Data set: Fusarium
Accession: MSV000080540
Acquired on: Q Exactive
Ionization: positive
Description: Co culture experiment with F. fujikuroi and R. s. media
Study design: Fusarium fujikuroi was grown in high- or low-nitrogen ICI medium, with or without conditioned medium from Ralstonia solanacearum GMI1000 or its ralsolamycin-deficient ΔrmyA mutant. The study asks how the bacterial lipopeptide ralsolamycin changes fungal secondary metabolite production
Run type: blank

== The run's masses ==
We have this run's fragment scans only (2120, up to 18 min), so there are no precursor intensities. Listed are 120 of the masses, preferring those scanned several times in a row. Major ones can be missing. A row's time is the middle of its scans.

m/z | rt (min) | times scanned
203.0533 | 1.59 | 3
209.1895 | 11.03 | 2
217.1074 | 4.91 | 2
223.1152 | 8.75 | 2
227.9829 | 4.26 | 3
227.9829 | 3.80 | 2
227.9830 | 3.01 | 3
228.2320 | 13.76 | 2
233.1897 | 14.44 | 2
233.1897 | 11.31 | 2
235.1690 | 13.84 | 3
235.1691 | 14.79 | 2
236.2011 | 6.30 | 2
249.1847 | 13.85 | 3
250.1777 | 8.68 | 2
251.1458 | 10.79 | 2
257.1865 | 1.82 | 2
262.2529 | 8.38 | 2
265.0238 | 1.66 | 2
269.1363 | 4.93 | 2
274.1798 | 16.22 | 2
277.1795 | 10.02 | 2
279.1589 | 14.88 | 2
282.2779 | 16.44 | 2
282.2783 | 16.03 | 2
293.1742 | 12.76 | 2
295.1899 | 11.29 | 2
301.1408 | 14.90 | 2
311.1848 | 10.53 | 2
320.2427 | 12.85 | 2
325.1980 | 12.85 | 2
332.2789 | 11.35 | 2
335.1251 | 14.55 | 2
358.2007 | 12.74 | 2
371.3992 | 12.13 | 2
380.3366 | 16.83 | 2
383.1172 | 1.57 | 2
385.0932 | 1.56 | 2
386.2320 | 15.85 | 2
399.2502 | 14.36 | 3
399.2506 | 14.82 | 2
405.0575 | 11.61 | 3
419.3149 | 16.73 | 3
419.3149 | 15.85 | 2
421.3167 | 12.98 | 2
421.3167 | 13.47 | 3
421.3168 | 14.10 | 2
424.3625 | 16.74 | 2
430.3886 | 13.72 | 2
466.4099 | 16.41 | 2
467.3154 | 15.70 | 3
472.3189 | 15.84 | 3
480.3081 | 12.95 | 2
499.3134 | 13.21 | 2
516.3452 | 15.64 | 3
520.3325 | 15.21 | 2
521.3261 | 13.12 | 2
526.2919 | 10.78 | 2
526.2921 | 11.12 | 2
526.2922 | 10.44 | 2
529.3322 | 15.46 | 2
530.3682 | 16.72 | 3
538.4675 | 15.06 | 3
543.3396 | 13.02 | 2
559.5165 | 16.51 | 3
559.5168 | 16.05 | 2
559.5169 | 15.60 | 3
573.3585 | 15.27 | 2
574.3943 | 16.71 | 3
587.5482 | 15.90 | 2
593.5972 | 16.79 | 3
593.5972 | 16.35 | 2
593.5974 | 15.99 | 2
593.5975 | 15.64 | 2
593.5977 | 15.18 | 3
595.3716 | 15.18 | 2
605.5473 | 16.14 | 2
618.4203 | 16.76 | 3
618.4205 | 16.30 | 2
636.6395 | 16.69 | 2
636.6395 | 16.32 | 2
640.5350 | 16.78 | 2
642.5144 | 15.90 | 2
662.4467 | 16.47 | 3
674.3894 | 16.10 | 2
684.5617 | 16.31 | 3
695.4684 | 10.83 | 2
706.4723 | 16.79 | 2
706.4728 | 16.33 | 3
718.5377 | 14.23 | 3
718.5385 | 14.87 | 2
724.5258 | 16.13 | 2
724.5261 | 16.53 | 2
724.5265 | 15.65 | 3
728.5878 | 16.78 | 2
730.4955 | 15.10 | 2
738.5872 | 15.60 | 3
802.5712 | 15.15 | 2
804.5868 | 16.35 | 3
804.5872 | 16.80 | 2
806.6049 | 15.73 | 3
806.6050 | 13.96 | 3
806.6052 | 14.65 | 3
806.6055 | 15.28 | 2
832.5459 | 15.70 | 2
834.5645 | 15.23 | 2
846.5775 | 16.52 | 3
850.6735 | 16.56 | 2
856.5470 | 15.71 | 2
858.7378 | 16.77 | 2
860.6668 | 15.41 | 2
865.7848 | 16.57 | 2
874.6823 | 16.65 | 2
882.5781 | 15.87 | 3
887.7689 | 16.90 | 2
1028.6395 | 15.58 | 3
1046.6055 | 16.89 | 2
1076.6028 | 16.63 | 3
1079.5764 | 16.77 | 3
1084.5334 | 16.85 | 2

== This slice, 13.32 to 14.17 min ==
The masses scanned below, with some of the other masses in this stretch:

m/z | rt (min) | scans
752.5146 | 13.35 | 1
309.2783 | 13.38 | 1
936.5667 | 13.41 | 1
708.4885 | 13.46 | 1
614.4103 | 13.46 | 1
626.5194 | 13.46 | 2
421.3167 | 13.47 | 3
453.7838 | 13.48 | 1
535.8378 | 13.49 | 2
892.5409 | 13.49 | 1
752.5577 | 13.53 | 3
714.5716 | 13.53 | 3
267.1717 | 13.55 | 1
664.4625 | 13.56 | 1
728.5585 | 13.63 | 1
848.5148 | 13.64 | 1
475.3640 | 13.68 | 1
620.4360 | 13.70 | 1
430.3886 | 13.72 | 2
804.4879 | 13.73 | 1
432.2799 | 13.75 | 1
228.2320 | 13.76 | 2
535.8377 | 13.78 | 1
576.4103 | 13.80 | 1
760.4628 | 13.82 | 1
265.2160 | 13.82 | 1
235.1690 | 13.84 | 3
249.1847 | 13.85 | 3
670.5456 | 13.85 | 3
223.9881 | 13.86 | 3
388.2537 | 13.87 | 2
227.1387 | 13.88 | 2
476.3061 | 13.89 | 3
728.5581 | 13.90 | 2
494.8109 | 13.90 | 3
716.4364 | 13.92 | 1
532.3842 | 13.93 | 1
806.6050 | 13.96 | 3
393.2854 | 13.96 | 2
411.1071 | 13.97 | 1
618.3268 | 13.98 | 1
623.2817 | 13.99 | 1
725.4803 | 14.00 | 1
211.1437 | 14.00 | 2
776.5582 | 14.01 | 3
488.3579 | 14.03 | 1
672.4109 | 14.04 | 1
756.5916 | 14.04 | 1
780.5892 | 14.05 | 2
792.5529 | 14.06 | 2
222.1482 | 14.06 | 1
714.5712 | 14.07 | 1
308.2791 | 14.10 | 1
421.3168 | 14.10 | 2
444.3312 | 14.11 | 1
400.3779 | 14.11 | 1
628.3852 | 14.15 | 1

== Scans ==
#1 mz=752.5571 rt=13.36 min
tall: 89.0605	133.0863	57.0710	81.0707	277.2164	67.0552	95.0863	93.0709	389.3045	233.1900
Likely the lipid PE O-36:2 (C41H80NO7P, [M+Na]+). Another ion of the same compound would help confirm this. Estimated probability 0.78.
Peak assignments: 277.2164: C18H29O2+ | 233.1900: C16H25O+ | 95.0863: C7H11+ | 93.0709: C7H9+ | 81.0707: C6H9+ | 67.0552: C5H7+ | 57.0710: C4H9+

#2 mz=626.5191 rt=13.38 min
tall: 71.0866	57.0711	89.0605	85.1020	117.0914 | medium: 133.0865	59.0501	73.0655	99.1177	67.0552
C33H72NO9+; most likely C33H68O9 as [M+NH4]+. No structure assigned. Estimated probability 0.94. Class: Organooxygen compounds.
Chance of each structure for C33H68O9 [M+NH4]+: CCCCCCCCCCCCCCCCCOCCOCCOCCOCCOCCOCCOCCOCCO: 0.18 | CCCCCCCCCCCCCCCOCC(C)OCC(C)OCCOCCOCCOCCOCCOCCO: 0.09 | CCCCCCCCCCCCOCC(C)OCC(C)OCC(C)OCC(C)OCC(C)OCCOCCOCCO: 0.06 | none of these: 0.67
Peak assignments: 117.0914: C6H13O2+ | 99.1177: C7H15+ | 85.1020: C6H13+ | 73.0655: C4H9O+ | 71.0866: C5H11+ | 67.0552: C5H7+ | 59.0501: C3H7O+ | 57.0711: C4H9+

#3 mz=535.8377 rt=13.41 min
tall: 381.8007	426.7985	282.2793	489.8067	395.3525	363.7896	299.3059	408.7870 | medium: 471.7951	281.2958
Likely inorganic or metal-containing ion. Estimated probability 0.80.

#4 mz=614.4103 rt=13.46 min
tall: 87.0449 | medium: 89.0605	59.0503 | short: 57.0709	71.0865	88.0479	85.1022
Tentative composition C29H60NO12+. Estimated probability 0.52.
Peak assignments: 89.0605: C4H9O2+ | 87.0449: C4H7O2+ | 71.0865: C5H11+ | 59.0503: C3H7O+ | 57.0709: C4H9+

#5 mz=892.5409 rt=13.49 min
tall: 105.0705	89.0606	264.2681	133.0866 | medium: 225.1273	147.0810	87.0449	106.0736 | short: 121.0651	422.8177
C48H78NO14+; most likely C48H74O14 as [M+NH4]+. No structure assigned. Estimated probability 0.93. Class: Benzene and substituted derivatives.
Peak assignments: 225.1273: C16H17O+ | 147.0810: C10H11O+ | 121.0651: C8H9O+ | 105.0705: C8H9+ | 87.0449: C4H7O2+

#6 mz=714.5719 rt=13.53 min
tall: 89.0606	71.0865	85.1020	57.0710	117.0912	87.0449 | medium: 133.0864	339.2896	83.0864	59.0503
C37H80NO11+; most likely C37H76O11 as [M+NH4]+. No structure assigned. Estimated probability 0.94. Class: Organooxygen compounds.
Chance of each structure for C37H76O11 [M+NH4]+: CCCCCCCCCCCCCCCCCOCCOCCOCCOCCOCCOCCOCCOCCOCCOCCO: 0.10 | none of these: 0.90
Peak assignments: 339.2896: C21H39O3+ | 117.0912: C6H13O2+ | 87.0449: C4H7O2+ | 85.1020: C6H13+ | 83.0864: C6H11+ | 71.0865: C5H11+ | 59.0503: C3H7O+ | 57.0710: C4H9+

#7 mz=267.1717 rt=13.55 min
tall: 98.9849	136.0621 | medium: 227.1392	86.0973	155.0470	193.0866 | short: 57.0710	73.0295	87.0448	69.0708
C12H28O4P+; most likely C12H27O4P as [M+H]+. No structure assigned. Estimated probability 0.90. Class: Organic phosphoric acids and derivatives.
Peak assignments: 155.0470: C4H12O4P+ (loss of C8H16) | 98.9849: H4O4P+ (loss of C12H24) | 57.0710: C4H9+

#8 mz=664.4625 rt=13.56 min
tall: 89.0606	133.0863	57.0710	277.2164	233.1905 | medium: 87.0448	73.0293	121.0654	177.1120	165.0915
C34H66NO11+; most likely C34H62O11 as [M+NH4]+. No structure assigned. Estimated probability 0.96.
Chance of each structure for C34H62O11 [M+NH4]+: Oxtoxynol-10, CC(C)(C)CC(C)(C)c1ccc(OCCOCCOCCOCCOCCOCCOCCOCCOCCOCCO)cc1: 0.48 | CCCCCCCCc1ccc(OCCOCCOCCOCCOCCOCCOCCOCCOCCOCCO)cc1: 0.10 | none of these: 0.42
Peak assignments: 277.2164: C18H29O2+ | 233.1905: C16H25O+ | 177.1120: C8H17O4+ | 165.0915: C10H13O2+ | 133.0863: C6H13O3+ | 121.0654: C8H9O+ | 89.0606: C4H9O2+ | 87.0448: C4H7O2+ | 73.0293: C3H5O2+ | 57.0710: C4H9+

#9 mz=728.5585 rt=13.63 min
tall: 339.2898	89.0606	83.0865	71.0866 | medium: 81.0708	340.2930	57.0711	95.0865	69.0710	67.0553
Likely the lipid PE O-36:3 (C41H78NO7P, [M+H]+). Estimated probability 0.88.
Peak assignments: 339.2898: C21H39O3+ | 95.0865: C7H11+ | 83.0865: C6H11+ | 81.0708: C6H9+ | 71.0866: C5H11+ | 69.0710: C5H9+ | 67.0553: C5H7+ | 57.0711: C4H9+

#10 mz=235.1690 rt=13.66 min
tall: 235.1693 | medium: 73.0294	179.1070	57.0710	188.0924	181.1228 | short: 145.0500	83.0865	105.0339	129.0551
Ion formula C15H23O2+; adduct and structure open. Estimated probability 1.00.
Chance of each structure for C15H22O2 [M+H]+: 3,5-Ditert-butyl-4-hydroxybenzaldehyde, CC(C)(C)c1cc(C=O)cc(C(C)(C)C)c1O: 0.07 | 3,5-Di-tert-butylsalicylaldehyde, CC(C)(C)c1cc(C=O)c(O)c(C(C)(C)C)c1: 0.04 | none of these: 0.89
Peak assignments: 235.1693: C15H23O2+ precursor | 181.1228: C11H17O2+ (loss of C4H6) | 179.1070: C11H15O2+ (loss of C4H8) | 105.0339: C7H5O+ (loss of C8H18O) | 83.0865: C6H11+ (loss of C9H12O2) | 73.0294: C3H5O2+ (loss of C12H18) | 57.0710: C4H9+ (loss of C11H14O2)

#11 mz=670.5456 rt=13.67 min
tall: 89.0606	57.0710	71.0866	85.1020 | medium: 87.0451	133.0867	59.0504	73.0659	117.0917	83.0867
C35H76NO10+; most likely C35H72O10 as [M+NH4]+. No structure assigned. Estimated probability 0.96. Class: Organooxygen compounds.
Chance of each structure for C35H72O10 [M+NH4]+: CCCCCCCCCCCCOCC(C)OCC(C)OCC(C)OCC(C)OCC(C)OCCOCCOCCOCCO: 0.07 | CCCCCCCCCCCCOCCOCCOCCOCCOCCOCCOCCOCCOCCOCCCCC: 0.07 | CCCCCCCCCCCCOCCOCCOCCOCCOC(C)COC(C)COC(C)COC(C)COC(C)CO: 0.05 | CCCCCCCCCCCCOCCOCCOCCOCCOCCOCCOCCOCCOCCOCC(C)CC: 0.05 | none of these: 0.76
Peak assignments: 117.0917: C6H13O2+ | 87.0451: C4H7O2+ | 85.1020: C6H13+ | 83.0867: C6H11+ | 73.0659: C4H9O+ | 71.0866: C5H11+ | 57.0710: C4H9+

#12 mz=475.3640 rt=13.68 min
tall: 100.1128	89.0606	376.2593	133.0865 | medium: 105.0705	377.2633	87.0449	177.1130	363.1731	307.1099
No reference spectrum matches. No formula scored well. Small ions: 133.0865 C6H13O3+, 105.0705 C8H9+, 100.1128 C6H14N+, 89.0606 C4H9O2+, 87.0449 C4H7O2+. Commonly read as 133.0865 (polyethylene glycol unit), 89.0606 (polyethylene glycol unit), though other structures fit.

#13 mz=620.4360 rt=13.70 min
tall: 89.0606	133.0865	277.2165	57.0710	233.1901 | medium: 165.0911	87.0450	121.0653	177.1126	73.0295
Level 3: related to the [M+NH4]+ ion of Nonoxynol-9, CCCCCCCCCc1ccc(OCCOCCOCCOCCOCCOCCOCCOCCOCCO)cc1, with -CH2 (-14.0157 Da). (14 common, 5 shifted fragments) Likely C32H58O10, observed as [M+NH4]+. Reads as one CH2 fewer (demethylated form or lower homolog). Treat the relationship as a lead only.
Peak assignments: 277.2165: C18H29O2+ | 233.1901: C16H25O+ | 177.1126: C8H17O4+ | 165.0911: C10H13O2+ | 133.0865: C6H13O3+ | 121.0653: C8H9O+ | 89.0606: C4H9O2+ | 87.0450: C4H7O2+ | 73.0295: C3H5O2+ | 57.0710: C4H9+

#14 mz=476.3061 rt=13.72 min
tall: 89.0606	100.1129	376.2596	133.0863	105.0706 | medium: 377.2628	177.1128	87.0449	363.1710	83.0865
Ion formula C20H46NO11+; adduct and structure open. Estimated probability 0.91. Class: Organooxygen compounds.
Peak assignments: 177.1128: C8H17O4+ | 133.0863: C6H13O3+ | 105.0706: C8H9+ | 89.0606: C4H9O2+ | 87.0449: C4H7O2+ | 83.0865: C6H11+

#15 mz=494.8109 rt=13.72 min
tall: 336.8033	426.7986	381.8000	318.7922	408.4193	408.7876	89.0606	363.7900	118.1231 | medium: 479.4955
Likely inorganic or metal-containing ion. Estimated probability 0.80.

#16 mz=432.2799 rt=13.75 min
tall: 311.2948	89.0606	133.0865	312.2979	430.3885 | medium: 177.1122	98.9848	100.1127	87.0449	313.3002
Ion formula C18H42NO10+; adduct and structure open.

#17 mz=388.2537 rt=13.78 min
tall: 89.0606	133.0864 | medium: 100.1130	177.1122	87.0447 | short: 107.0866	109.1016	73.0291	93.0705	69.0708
Octaethylene glycol, OCCOCCOCCOCCOCCOCCOCCOCCO or a close isomer (C16H34O9, [M+NH4]+). Estimated probability 0.91. Class: Organooxygen compounds.
Chance of each structure for C16H34O9 [M+NH4]+: Octaethylene glycol, OCCOCCOCCOCCOCCOCCOCCOCCO: 0.45 | none of these: 0.55
Peak assignments: 177.1122: C8H17O4+ | 133.0864: C6H13O3+ | 89.0606: C4H9O2+ | 87.0447: C4H7O2+

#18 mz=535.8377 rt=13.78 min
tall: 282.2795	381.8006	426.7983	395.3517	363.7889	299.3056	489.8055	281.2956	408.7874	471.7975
Likely inorganic or metal-containing ion. Estimated probability 0.80.

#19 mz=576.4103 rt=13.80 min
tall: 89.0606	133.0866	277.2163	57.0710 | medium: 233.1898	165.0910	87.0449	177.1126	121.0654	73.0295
Ion formula C30H58NO9+; adduct and structure open. Estimated probability 0.99. Class: Benzene and substituted derivatives.
Peak assignments: 277.2163: C18H29O2+ | 233.1898: C16H25O+ | 177.1126: C8H17O4+ | 165.0910: C10H13O2+ | 133.0866: C6H13O3+ | 121.0654: C8H9O+ | 89.0606: C4H9O2+ | 87.0449: C4H7O2+ | 73.0295: C3H5O2+ | 57.0710: C4H9+

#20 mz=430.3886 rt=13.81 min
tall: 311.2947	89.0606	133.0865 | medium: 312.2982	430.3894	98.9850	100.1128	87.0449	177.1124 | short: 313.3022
Tentatively bis(2-hydroxyethyl)-methyl-(2-octadecanoyloxyethyl)azanium, CCCCCCCCCCCCCCCCCC(=O)OCC[N+](C)(CCO)CCO or a related isomer (C25H52NO4, [M]+). Estimated probability 0.57.
Peak assignments: 430.3894: C25H52NO4+ precursor | 311.2947: C20H39O2+ (loss of C5H13NO2) | 100.1128: C6H14N+ | 87.0449: C4H7O2+

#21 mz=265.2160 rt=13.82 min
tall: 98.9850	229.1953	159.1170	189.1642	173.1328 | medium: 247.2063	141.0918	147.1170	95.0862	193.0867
Ion formula C17H29O2+; adduct and structure open.

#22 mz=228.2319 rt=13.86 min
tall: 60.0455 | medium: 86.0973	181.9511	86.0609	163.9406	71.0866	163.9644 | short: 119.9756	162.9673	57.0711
C14H30NO+; most likely C14H29NO as [M+H]+. No structure assigned. Estimated probability 0.96.
Peak assignments: 86.0973: C5H12N+ (loss of C9H18O) | 86.0609: C4H8NO+ (loss of C10H22) | 71.0866: C5H11+ (loss of C9H19NO) | 60.0455: C2H6NO+ (loss of C12H24) | 57.0711: C4H9+ (loss of C10H21NO)

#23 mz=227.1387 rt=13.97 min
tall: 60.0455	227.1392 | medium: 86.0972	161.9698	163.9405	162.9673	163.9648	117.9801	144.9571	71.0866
C11H19N2O3+; most likely C11H18N2O3 as [M+H]+. No structure assigned. Estimated probability 0.91. Class: Carboxylic acids and derivatives.
Peak assignments: 227.1392: C11H19N2O3+ precursor | 86.0972: C5H12N+ (loss of C6H7NO3) | 71.0866: C5H11+ (loss of C6H8N2O3) | 60.0455: C2H6NO+ (loss of C9H13NO2)

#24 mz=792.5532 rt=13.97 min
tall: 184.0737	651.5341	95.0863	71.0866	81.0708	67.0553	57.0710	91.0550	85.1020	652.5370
Ion formula C45H79NO8P+; adduct and structure open. Estimated probability 0.99. Class: Glycerophospholipids.
Peak assignments: 184.0737: C5H15NO4P+ | 95.0863: C7H11+ | 91.0550: C7H7+ | 85.1020: C6H13+ | 81.0708: C6H9+ | 71.0866: C5H11+ | 67.0553: C5H7+ | 57.0710: C4H9+

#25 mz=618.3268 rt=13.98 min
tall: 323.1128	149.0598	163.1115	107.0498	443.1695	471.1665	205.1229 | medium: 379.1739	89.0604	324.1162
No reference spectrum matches. No formula scored well. Small ions: 107.0498 C7H7O+, 89.0604 C4H9O2+. Commonly read as 89.0604 (polyethylene glycol unit), though other structures fit.

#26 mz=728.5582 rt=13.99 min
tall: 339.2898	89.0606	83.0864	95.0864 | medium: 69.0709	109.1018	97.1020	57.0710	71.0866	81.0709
Ion formula C41H79NO7P+; adduct and structure open. Estimated probability 1.00. Class: Glycerophospholipids.
Peak assignments: 339.2898: C21H39O3+ | 109.1018: C8H13+ | 97.1020: C7H13+ | 95.0864: C7H11+ | 83.0864: C6H11+ | 81.0709: C6H9+ | 71.0866: C5H11+ | 69.0709: C5H9+ | 57.0710: C4H9+

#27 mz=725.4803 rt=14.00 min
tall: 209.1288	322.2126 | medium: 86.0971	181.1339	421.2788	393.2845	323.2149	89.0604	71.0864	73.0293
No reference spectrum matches. No formula scored well. Small ions: 89.0604 C4H9O2+, 86.0971 C5H12N+, 73.0293 C3H5O2+, 71.0864 C5H11+.

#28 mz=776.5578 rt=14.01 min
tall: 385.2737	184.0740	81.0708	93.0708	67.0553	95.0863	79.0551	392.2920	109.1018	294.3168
Ion formula C45H79NO7P+; adduct and structure open. Estimated probability 1.00. Class: Glycerophospholipids.
Peak assignments: 392.2920: C20H43NO4P+ | 294.3168: C20H40N+ | 184.0740: C5H15NO4P+ | 109.1018: C8H13+ | 95.0863: C7H11+ | 93.0708: C7H9+ | 81.0708: C6H9+ | 79.0551: C6H7+ | 67.0553: C5H7+

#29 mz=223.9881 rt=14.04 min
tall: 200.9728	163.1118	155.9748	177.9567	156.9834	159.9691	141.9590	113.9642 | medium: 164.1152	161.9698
Likely inorganic or metal-containing ion. Estimated probability 0.80.

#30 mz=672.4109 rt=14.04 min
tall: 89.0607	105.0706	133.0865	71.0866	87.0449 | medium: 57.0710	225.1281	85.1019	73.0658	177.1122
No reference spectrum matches. Formula candidates: C38H58NO9+, score 0.41. Small ions: 133.0865 C6H13O3+, 105.0706 C8H9+, 89.0607 C4H9O2+, 87.0449 C4H7O2+, 85.1019 C6H13+, 73.0658 C4H9O+, 71.0866 C5H11+. Commonly read as 133.0865 (polyethylene glycol unit), 89.0607 (polyethylene glycol unit), though other structures fit.

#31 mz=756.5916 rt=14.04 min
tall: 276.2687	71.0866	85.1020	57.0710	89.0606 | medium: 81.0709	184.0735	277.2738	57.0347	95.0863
C43H83NO7P+; most likely C43H82NO7P as [M+H]+. No structure assigned. Estimated probability 0.89. Class: Glycerophospholipids. This scan alone may not settle the call.
Peak assignments: 276.2687: C19H34N+ | 184.0735: C5H15NO4P+ | 95.0863: C7H11+ | 85.1020: C6H13+ | 81.0709: C6H9+ | 71.0866: C5H11+ | 57.0710: C4H9+

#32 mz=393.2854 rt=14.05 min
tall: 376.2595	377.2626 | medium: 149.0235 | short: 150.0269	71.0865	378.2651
Tentative composition C21H37N4O3+. Estimated probability 0.64.
Peak assignments: 376.2595: C21H34N3O3+ (loss of NH3) | 149.0235: C8H5O3+

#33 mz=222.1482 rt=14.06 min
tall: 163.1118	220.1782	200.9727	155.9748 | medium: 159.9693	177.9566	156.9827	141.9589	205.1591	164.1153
Ion formula C13H20NO2+; adduct and structure open. Some main peaks are unassigned, so the spectrum may be mixed.

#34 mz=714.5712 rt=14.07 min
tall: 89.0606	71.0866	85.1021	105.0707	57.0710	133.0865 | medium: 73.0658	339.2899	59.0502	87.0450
C37H80NO11+; most likely C37H76O11 as [M+NH4]+. No structure assigned. Estimated probability 0.94. Class: Organooxygen compounds.
Chance of each structure for C37H76O11 [M+NH4]+: CCCCCCCCCCCCCCCCCOCCOCCOCCOCCOCCOCCOCCOCCOCCOCCO: 0.10 | none of these: 0.90
Peak assignments: 339.2899: C21H39O3+ | 105.0707: C8H9+ | 87.0450: C4H7O2+ | 85.1021: C6H13+ | 73.0658: C4H9O+ | 71.0866: C5H11+ | 59.0502: C3H7O+ | 57.0710: C4H9+

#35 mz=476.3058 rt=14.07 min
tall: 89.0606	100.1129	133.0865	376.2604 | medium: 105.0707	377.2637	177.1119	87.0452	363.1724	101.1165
Ion formula C20H46NO11+; adduct and structure open. Estimated probability 0.91. Class: Organooxygen compounds.
Peak assignments: 177.1119: C8H17O4+ | 133.0865: C6H13O3+ | 105.0707: C8H9+ | 89.0606: C4H9O2+ | 87.0452: C4H7O2+

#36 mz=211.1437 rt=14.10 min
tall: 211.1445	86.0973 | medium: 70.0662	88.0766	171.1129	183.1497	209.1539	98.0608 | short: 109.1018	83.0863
C11H19N2O2+; most likely C11H18N2O2 as [M+H]+. No structure assigned. Estimated probability 0.91. Class: Carboxylic acids and derivatives.
Chance of each structure for C11H18N2O2 [M+H]+: Cyclo(proline-leucine), CC(C)CC1NC(=O)C2CCCN2C1=O: 0.18 | none of these: 0.82
Peak assignments: 211.1445: C11H19N2O2+ precursor | 183.1497: C10H19N2O+ (loss of CO) | 171.1129: C8H15N2O2+ (loss of C3H4) | 109.1018: C8H13+ (loss of C3H6N2O2) | 98.0608: C5H8NO+ (loss of C6H11NO) | 88.0766: C4H10NO+ (loss of C7H9NO) | 86.0973: C5H12N+ (loss of C6H7NO2) | 83.0863: C6H11+ (loss of C5H8N2O2) | 70.0662: C4H8N+ (loss of C7H11NO2)

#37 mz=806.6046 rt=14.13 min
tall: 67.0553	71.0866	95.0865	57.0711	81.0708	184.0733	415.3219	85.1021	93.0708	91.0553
Tentative composition C47H85NO7P+. Another ion of the same compound would help confirm this. Estimated probability 0.87.
Peak assignments: 415.3219: C27H43O3+ | 184.0733: C5H15NO4P+ | 95.0865: C7H11+ | 93.0708: C7H9+ | 91.0553: C7H7+ | 85.1021: C6H13+ | 81.0708: C6H9+ | 71.0866: C5H11+ | 67.0553: C5H7+ | 57.0711: C4H9+

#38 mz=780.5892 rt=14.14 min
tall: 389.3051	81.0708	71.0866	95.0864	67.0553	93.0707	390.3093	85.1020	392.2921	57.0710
Ion formula C45H83NO7P+; adduct and structure open. Estimated probability 0.96. Class: Glycerophospholipids.
Peak assignments: 392.2921: C20H43NO4P+ | 389.3051: C25H41O3+ | 95.0864: C7H11+ | 93.0707: C7H9+ | 85.1020: C6H13+ | 81.0708: C6H9+ | 71.0866: C5H11+ | 67.0553: C5H7+ | 57.0710: C4H9+

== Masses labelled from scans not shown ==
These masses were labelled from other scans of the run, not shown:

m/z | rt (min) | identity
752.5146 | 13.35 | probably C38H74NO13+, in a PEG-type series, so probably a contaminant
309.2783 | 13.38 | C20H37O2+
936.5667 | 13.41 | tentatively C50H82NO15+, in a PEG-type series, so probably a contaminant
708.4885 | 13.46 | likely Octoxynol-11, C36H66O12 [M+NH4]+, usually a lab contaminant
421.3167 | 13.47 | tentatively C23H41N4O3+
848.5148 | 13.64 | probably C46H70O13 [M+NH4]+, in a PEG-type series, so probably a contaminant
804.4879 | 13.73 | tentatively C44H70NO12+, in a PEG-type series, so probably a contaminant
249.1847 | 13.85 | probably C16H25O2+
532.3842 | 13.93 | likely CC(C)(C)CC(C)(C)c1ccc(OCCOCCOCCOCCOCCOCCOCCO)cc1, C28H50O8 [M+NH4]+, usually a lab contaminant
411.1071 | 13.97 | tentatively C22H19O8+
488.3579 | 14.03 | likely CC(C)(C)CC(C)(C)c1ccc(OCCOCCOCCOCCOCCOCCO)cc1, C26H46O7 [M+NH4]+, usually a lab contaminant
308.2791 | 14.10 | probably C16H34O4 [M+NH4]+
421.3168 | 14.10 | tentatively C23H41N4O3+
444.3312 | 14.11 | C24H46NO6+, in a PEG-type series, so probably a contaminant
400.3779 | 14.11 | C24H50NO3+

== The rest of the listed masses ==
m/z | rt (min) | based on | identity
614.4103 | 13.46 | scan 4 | tentatively C29H60NO12+
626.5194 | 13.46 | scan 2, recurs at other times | probably C33H68O9 [M+NH4]+ (perhaps background, or a peak's tail)
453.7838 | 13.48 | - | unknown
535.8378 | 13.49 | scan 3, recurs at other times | probably an inorganic or metal-containing ion (perhaps background, or a peak's tail)
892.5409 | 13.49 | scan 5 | probably C48H74O14 [M+NH4]+, in a PEG-type series, so probably a contaminant
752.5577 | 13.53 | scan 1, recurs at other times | likely PE O-36:2, C41H80NO7P [M+Na]+ (perhaps background, or a peak's tail)
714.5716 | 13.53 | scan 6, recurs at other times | probably C37H76O11 [M+NH4]+ (perhaps background, or a peak's tail)
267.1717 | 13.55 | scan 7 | probably C12H27O4P [M+H]+
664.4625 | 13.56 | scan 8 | probably C34H62O11 [M+NH4]+, in a PEG-type series, so probably a contaminant
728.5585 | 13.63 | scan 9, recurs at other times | likely PE O-36:3, C41H78NO7P [M+H]+ (perhaps background, or a peak's tail)
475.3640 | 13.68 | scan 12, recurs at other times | unknown (perhaps background, or a peak's tail)
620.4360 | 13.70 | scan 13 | probably C32H58O10 [M+NH4]+, in a PEG-type series, so probably a contaminant
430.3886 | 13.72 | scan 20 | tentatively bis(2-hydroxyethyl)-methyl-(2-octadecanoyloxyethyl)azanium or an isomer, C25H52NO4 [M]+, usually a lab contaminant
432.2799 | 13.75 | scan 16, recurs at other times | probably C18H42NO10+ (perhaps background, or a peak's tail)
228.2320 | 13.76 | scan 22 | probably C14H29NO [M+H]+
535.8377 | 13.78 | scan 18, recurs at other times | probably an inorganic or metal-containing ion (perhaps background, or a peak's tail)
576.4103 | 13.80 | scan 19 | C30H58NO9+, in a PEG-type series, so probably a contaminant
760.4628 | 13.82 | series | likely a PEG-type polymer or detergent, one of a series with steps of C2H4O
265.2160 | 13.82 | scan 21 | probably C17H29O2+
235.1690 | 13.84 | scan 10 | C15H23O2+
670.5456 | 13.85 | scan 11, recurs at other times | probably C35H72O10 [M+NH4]+ (perhaps background, or a peak's tail)
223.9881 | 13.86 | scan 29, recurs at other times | probably an inorganic or metal-containing ion (perhaps background, or a peak's tail)
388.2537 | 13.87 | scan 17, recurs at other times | Octaethylene glycol or an isomer, C16H34O9 [M+NH4]+, usually a lab contaminant (perhaps background, or a peak's tail)
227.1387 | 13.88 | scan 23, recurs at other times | probably C11H18N2O3 [M+H]+ (perhaps background, or a peak's tail)
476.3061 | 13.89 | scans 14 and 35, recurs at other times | C20H46NO11+ (perhaps background, or a peak's tail)
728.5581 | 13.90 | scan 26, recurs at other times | C41H79NO7P+ (perhaps background, or a peak's tail)
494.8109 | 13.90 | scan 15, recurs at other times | probably an inorganic or metal-containing ion (perhaps background, or a peak's tail)
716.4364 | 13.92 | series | likely a PEG-type polymer or detergent, one of a series with steps of C2H4O
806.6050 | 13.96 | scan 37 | tentatively C47H85NO7P+
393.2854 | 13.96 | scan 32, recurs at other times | tentatively C21H37N4O3+ (perhaps background, or a peak's tail)
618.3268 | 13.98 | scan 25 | unknown
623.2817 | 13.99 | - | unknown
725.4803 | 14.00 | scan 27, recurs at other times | unknown (perhaps background, or a peak's tail)
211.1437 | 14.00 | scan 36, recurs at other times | probably C11H18N2O2 [M+H]+ (perhaps background, or a peak's tail)
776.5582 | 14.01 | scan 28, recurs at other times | C45H79NO7P+ (perhaps background, or a peak's tail)
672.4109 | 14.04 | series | likely a PEG-type polymer or detergent, one of a series with steps of C2H4O
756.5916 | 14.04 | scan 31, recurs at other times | probably C43H82NO7P [M+H]+ (perhaps background, or a peak's tail)
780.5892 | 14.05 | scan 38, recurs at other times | C45H83NO7P+ (perhaps background, or a peak's tail)
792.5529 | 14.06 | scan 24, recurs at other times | C45H79NO8P+ (perhaps background, or a peak's tail)
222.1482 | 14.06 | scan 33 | probably C13H20NO2+ (the spectrum may be mixed)
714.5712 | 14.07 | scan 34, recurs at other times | probably C37H76O11 [M+NH4]+ (perhaps background, or a peak's tail)
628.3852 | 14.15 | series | likely a PEG-type polymer or detergent, one of a series with steps of C2H4O